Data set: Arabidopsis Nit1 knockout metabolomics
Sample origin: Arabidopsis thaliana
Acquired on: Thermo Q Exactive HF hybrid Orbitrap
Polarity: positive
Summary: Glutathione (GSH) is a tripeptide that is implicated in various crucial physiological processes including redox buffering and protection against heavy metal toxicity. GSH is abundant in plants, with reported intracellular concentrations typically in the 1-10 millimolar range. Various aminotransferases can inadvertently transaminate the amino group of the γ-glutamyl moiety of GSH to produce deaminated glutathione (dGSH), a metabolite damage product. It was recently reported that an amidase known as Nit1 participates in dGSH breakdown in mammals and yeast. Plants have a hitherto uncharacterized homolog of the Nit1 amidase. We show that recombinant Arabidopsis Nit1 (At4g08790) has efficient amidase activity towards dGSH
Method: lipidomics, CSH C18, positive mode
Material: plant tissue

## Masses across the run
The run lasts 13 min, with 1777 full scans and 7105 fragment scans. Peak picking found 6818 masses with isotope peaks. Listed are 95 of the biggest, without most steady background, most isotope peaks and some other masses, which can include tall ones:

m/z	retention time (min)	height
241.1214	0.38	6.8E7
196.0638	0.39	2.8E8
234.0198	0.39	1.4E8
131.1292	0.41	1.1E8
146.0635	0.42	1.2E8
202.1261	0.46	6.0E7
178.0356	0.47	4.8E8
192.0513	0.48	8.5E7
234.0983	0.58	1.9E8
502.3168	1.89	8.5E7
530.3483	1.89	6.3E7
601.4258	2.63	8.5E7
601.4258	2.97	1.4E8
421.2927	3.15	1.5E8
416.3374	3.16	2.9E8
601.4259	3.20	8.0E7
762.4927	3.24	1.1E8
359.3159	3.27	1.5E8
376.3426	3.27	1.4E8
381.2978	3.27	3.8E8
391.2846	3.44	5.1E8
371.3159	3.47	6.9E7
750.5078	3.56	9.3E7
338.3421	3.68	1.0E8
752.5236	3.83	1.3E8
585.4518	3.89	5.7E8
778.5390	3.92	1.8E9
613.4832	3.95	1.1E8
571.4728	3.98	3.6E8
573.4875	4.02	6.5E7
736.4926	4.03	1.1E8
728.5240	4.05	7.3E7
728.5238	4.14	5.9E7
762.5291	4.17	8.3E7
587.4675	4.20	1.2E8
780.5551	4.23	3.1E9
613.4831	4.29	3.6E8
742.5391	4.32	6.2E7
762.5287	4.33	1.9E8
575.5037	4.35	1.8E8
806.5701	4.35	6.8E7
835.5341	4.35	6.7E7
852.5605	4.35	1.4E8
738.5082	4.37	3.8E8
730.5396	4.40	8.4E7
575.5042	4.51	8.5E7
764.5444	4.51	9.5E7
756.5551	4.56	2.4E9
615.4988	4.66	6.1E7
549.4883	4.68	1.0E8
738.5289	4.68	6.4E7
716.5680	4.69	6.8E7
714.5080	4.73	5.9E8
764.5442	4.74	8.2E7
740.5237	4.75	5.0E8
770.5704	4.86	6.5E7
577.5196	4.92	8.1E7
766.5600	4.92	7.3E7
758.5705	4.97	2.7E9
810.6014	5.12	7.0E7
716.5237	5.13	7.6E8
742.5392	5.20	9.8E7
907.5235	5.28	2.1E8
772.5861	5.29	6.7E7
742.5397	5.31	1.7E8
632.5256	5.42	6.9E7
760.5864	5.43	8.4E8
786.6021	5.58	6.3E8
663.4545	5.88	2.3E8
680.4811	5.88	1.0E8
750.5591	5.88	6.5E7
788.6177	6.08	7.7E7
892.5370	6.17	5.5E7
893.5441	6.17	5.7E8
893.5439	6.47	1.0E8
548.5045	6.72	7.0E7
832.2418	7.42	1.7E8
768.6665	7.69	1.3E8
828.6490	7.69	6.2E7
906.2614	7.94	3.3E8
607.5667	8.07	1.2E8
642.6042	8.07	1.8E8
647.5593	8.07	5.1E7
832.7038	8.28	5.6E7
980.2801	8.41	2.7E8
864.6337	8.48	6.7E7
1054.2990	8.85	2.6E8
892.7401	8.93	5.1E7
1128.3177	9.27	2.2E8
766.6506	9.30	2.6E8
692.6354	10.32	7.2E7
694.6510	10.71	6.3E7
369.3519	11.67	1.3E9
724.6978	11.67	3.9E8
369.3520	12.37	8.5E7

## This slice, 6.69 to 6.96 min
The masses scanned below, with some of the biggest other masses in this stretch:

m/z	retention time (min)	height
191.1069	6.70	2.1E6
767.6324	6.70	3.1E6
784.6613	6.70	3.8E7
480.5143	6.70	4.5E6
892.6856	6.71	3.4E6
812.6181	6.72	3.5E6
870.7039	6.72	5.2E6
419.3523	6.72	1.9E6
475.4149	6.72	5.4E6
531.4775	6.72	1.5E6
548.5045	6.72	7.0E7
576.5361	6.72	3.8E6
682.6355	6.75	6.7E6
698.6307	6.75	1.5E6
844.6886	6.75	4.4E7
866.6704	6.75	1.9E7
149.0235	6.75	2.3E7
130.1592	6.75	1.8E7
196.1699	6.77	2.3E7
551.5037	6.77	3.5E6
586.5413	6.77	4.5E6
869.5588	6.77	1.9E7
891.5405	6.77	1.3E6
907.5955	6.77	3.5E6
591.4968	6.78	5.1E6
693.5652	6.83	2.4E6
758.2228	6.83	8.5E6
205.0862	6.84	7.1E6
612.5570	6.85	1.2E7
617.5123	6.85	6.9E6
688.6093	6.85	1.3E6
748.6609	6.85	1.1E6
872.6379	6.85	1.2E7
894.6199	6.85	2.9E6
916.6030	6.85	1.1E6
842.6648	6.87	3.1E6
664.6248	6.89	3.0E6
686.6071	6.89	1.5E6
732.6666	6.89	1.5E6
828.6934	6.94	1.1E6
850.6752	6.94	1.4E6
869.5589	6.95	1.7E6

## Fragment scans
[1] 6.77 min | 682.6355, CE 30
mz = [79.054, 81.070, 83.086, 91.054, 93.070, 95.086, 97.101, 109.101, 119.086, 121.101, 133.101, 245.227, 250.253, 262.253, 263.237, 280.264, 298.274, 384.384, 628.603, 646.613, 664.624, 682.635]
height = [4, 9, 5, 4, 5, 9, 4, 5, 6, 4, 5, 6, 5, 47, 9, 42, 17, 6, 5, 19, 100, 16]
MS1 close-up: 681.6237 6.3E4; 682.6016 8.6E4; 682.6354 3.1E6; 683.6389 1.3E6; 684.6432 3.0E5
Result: Ion formula C42H84NO5+; adduct and structure open. Estimated probability 1.00. Likely class: Sphingolipids.
Peak formulas, by exact mass:
  m/z 79.054 C6H7+
  m/z 81.070 C6H9+
  m/z 83.086 C6H11+
  m/z 91.054 C7H7+
  m/z 93.070 C7H9+
  m/z 95.086 C7H11+
  m/z 97.101 C7H13+
  m/z 109.101 C8H13+
  m/z 119.086 C9H11+
  m/z 121.101 C9H13+
  m/z 133.101 C10H13+
  m/z 245.227 C18H29+
  m/z 250.253 C17H32N+
  m/z 262.253 C18H32N+
  m/z 263.237 C18H31O+
  m/z 280.264 C18H34NO+
  m/z 298.274 C18H36NO2+
  m/z 384.384 C24H50NO2+
  m/z 628.603 C42H78NO2+ (loss of 3 H2O)
  m/z 646.613 C42H80NO3+ (loss of 2 H2O)
  m/z 664.624 C42H82NO4+ (loss of H2O)
  m/z 682.635 precursor

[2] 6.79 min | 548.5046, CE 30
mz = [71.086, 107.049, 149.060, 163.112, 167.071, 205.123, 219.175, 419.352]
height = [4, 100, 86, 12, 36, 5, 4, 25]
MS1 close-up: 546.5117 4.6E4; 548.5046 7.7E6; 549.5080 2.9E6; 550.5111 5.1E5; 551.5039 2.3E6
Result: Ion formula C35H66NO3+; adduct and structure open. Estimated probability 0.99. Likely class: Fatty Acyls.
Peak formulas, by exact mass:
  m/z 71.086 C5H11+
  m/z 107.049 C7H7O+
  m/z 149.060 C9H9O2+
  m/z 163.112 C11H15O+
  m/z 167.071 C9H11O3+
  m/z 205.123 C13H17O2+
  m/z 219.175 C15H23O+
  m/z 419.352 C27H47O3+

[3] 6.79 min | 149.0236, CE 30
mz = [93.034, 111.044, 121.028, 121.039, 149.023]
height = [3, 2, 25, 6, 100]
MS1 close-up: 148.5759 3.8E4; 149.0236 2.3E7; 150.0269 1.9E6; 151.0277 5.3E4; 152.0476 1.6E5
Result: Ion formula C8H5O3+; adduct and structure open. Estimated probability 1.00.
Peak formulas, by exact mass:
  m/z 93.034 C6H5O+ (loss of C2O2)
  m/z 121.028 C7H5O2+ (loss of CO)
  m/z 149.023 precursor

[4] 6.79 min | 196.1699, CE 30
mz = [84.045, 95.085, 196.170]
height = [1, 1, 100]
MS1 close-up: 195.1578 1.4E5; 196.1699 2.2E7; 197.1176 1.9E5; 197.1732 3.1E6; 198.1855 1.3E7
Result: Ion formula C12H22NO+; adduct and structure open. Estimated probability 0.99.
Peak formulas, by exact mass:
  m/z 84.045 C4H6NO+
  m/z 95.085 C7H11+
  m/z 196.170 precursor

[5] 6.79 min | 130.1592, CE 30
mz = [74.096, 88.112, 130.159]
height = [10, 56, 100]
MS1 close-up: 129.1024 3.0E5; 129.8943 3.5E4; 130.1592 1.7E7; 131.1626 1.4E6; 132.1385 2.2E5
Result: Ion formula C8H20N+; adduct and structure open. Estimated probability 1.00. Likely class: Organonitrogen compounds.
Peak formulas, by exact mass:
  m/z 74.096 C4H12N+ (loss of C4H8)
  m/z 88.112 C5H14N+ (loss of C3H6)
  m/z 130.159 precursor

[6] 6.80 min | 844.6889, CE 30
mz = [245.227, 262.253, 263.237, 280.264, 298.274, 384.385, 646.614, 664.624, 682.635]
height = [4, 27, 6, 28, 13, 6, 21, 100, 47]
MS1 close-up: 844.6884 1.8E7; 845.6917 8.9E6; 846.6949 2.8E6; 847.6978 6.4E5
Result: Ion C48H94NO10+, likely [M+H]+ of C48H93NO10; structure open. Estimated probability 0.98. Likely class: Sphingolipids.
Peak formulas, by exact mass:
  m/z 245.227 C18H29+
  m/z 262.253 C18H32N+
  m/z 263.237 C18H31O+
  m/z 280.264 C18H34NO+
  m/z 298.274 C18H36NO2+
  m/z 384.385 C24H50NO2+
  m/z 646.614 C42H80NO3+
  m/z 664.624 C42H82NO4+
  m/z 682.635 C42H84NO5+

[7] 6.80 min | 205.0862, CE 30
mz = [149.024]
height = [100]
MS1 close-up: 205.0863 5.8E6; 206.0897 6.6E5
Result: Ion formula C12H13O3+; adduct and structure open. May be an in-source fragment. Estimated probability 0.97.
Peak formulas, by exact mass:
  m/z 149.024 C8H5O3+ (loss of C4H8)

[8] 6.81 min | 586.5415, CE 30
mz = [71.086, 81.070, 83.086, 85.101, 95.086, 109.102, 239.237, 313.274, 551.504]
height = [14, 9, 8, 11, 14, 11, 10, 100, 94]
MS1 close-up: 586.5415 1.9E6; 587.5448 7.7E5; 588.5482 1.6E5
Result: DG 16:0_16:0, C35H68O5, [M+NH4]+; diacylglycerol by its class-specific fragments. Branching and the place of the chain on the backbone are not determined.
Peak formulas, by exact mass:
  m/z 71.086 C5H11+
  m/z 81.070 C6H9+
  m/z 83.086 C6H11+
  m/z 85.101 C6H13+
  m/z 95.086 C7H11+
  m/z 109.102 C8H13+
  m/z 239.237 C16H31O+
  m/z 313.274 C19H37O3+
  m/z 551.504 C35H67O4+ (loss of H2O + NH3)

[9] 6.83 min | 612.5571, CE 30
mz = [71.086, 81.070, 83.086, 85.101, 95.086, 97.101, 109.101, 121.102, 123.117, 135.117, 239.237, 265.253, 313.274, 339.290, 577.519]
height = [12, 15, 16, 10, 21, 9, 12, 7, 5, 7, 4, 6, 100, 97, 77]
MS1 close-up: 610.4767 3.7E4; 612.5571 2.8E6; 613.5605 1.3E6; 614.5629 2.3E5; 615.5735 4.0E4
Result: Level 3: DG 16:0_18:1 | C37H70O5 | [M+NH4]+.
Peak formulas, by exact mass:
  m/z 71.086 C5H11+
  m/z 81.070 C6H9+
  m/z 83.086 C6H11+
  m/z 85.101 C6H13+
  m/z 95.086 C7H11+
  m/z 97.101 C7H13+
  m/z 109.101 C8H13+
  m/z 121.102 C9H13+
  m/z 123.117 C9H15+
  m/z 135.117 C10H15+
  m/z 239.237 C16H31O+
  m/z 265.253 C18H33O+
  m/z 313.274 C19H37O3+
  m/z 339.290 C21H39O3+
  m/z 577.519 C37H69O4+ (loss of H2O + NH3)

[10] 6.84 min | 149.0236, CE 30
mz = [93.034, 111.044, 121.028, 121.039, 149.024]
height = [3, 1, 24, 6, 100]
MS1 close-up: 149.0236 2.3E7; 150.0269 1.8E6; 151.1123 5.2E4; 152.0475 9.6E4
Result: Ion formula C8H5O3+; adduct and structure open. Estimated probability 1.00.
Peak formulas, by exact mass:
  m/z 93.034 C6H5O+ (loss of C2O2)
  m/z 121.028 C7H5O2+ (loss of CO)
  m/z 149.024 precursor

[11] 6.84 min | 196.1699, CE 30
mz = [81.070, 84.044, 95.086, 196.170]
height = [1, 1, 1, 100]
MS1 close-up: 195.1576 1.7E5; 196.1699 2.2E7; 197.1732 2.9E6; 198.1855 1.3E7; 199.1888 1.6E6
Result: Ion formula C12H22NO+; adduct and structure open. Estimated probability 1.00.
Peak formulas, by exact mass:
  m/z 81.070 C6H9+
  m/z 84.044 C4H6NO+
  m/z 95.086 C7H11+
  m/z 196.170 precursor

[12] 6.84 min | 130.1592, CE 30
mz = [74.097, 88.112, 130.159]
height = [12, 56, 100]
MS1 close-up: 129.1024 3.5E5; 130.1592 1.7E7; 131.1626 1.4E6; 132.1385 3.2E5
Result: Ion formula C8H20N+; adduct and structure open. Estimated probability 1.00. Likely class: Organonitrogen compounds.
Peak formulas, by exact mass:
  m/z 74.097 C4H12N+ (loss of C4H8)
  m/z 88.112 C5H14N+ (loss of C3H6)
  m/z 130.159 precursor

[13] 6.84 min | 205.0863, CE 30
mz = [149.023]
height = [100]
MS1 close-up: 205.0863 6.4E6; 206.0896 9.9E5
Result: Ion formula C12H13O3+; adduct and structure open. May be an in-source fragment. Estimated probability 1.00.
Peak formulas, by exact mass:
  m/z 149.023 C8H5O3+ (loss of C4H8)

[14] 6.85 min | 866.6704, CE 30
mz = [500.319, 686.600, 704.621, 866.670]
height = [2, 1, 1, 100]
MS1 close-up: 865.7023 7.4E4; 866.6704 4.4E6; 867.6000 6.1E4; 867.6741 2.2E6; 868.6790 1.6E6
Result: Comes out with scan 6, and together they fit one molecule, C48H93NO10, as [M+H]+ there and [M+Na]+ here. That would make the ion C48H93NNaO10+.
Peak formulas, by exact mass:
  m/z 500.319 C24H47NNaO8+
  m/z 704.621 C44H82NO5+
  m/z 866.670 precursor

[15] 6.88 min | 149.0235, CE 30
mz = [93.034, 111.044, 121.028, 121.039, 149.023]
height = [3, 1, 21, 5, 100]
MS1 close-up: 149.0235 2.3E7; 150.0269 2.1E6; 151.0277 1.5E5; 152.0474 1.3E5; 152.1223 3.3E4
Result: Ion formula C8H5O3+; adduct and structure open. Estimated probability 1.00.
Peak formulas, by exact mass:
  m/z 93.034 C6H5O+ (loss of C2O2)
  m/z 121.028 C7H5O2+ (loss of CO)
  m/z 149.023 precursor

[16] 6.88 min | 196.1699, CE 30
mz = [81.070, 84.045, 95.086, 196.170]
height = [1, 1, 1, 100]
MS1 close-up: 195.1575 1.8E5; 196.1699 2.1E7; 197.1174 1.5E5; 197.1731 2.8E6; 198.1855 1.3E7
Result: Ion formula C12H22NO+; adduct and structure open. Estimated probability 1.00.
Peak formulas, by exact mass:
  m/z 81.070 C6H9+
  m/z 84.045 C4H6NO+
  m/z 95.086 C7H11+
  m/z 196.170 precursor

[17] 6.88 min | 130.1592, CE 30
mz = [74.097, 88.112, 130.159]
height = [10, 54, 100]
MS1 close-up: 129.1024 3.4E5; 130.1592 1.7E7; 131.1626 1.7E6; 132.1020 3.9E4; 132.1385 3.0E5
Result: Ion formula C8H20N+; adduct and structure open. Estimated probability 1.00. Likely class: Organonitrogen compounds.
Peak formulas, by exact mass:
  m/z 74.097 C4H12N+ (loss of C4H8)
  m/z 88.112 C5H14N+ (loss of C3H6)
  m/z 130.159 precursor

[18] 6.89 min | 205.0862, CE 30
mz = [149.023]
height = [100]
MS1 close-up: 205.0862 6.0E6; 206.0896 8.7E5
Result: Ion formula C12H13O3+; adduct and structure open. May be an in-source fragment. Estimated probability 0.98.
Peak formulas, by exact mass:
  m/z 149.023 C8H5O3+ (loss of C4H8)

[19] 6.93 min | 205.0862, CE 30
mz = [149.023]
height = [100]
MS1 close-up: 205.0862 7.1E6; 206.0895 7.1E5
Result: Ion formula C12H13O3+; adduct and structure open. Estimated probability 1.00.
Peak formulas, by exact mass:
  m/z 149.023 C8H5O3+ (loss of C4H8)

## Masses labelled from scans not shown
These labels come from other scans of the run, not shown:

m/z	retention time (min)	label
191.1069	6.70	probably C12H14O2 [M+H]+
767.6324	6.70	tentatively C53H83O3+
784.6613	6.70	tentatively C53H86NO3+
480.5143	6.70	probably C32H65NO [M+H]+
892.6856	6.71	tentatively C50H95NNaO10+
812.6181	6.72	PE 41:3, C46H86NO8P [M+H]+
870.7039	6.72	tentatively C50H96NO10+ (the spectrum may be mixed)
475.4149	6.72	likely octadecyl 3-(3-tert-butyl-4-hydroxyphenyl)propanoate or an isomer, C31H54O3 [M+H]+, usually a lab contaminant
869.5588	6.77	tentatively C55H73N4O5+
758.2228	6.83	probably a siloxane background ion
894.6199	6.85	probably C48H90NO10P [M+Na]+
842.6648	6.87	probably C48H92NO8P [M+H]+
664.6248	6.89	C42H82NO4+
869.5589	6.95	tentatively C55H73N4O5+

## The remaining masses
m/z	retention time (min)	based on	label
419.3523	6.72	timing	probably an in-source fragment of the molecule that gives 548.5045 (C35H66NO3+)
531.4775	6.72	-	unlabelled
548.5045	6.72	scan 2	C35H66NO3+
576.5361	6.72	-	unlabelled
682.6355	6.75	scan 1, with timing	C42H84NO5+, probably an in-source fragment of the molecule that gives 844.6886 (C48H93NO10)
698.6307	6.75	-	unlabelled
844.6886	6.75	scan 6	probably C48H93NO10 [M+H]+
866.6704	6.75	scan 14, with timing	probably [M+Na]+ of the molecule that gives 844.6886 (C48H93NO10)
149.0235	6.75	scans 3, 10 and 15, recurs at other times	C8H5O3+ (perhaps background, or a peak's tail)
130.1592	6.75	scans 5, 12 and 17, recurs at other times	C8H20N+ (perhaps background, or a peak's tail)
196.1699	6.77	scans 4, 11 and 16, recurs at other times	C12H22NO+ (perhaps background, or a peak's tail)
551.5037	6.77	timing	probably [M+H-H2O]+ of the molecule that gives 586.5413 (DG 16:0_16:0)
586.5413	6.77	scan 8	DG 16:0_16:0, C35H68O5 [M+NH4]+
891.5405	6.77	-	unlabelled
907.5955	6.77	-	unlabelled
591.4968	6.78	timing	probably [M+Na]+ of the molecule that gives 586.5413 (DG 16:0_16:0)
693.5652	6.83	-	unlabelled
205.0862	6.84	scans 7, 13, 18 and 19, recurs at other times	C12H13O3+ (perhaps background, or a peak's tail)
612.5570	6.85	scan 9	DG 16:0_18:1, C37H70O5 [M+NH4]+
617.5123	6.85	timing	probably [M+Na]+ of the molecule that gives 612.5570 (DG 16:0_18:1)
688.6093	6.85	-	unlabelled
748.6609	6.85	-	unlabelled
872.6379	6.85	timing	probably [M+H]+ of the molecule that gives 894.6199 (C48H90NO10P)
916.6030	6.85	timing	probably [M+2Na-H]+ of the molecule that gives 894.6199 (C48H90NO10P)
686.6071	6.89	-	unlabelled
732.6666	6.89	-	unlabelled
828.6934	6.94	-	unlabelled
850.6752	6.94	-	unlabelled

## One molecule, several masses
- At 6.75 min, 3 masses probably come from one molecule, C48H93NO10: 844.6886 [M+H]+, 866.6704 [M+Na]+ and 682.6355 fragment.
- At 6.77 min, 3 masses probably come from one molecule, DG 16:0_16:0 (C35H68O5): 586.5413 [M+NH4]+, 591.4968 [M+Na]+ and 551.5037 [M+H-H2O]+.
- At 6.85 min, 2 masses probably come from one molecule, DG 16:0_18:1 (C37H70O5): 612.5570 [M+NH4]+ and 617.5123 [M+Na]+.
- At 6.85 min, 3 masses probably come from one molecule, C48H90NO10P: 894.6199 [M+Na]+, 872.6379 [M+H]+ and 916.6030 [M+2Na-H]+.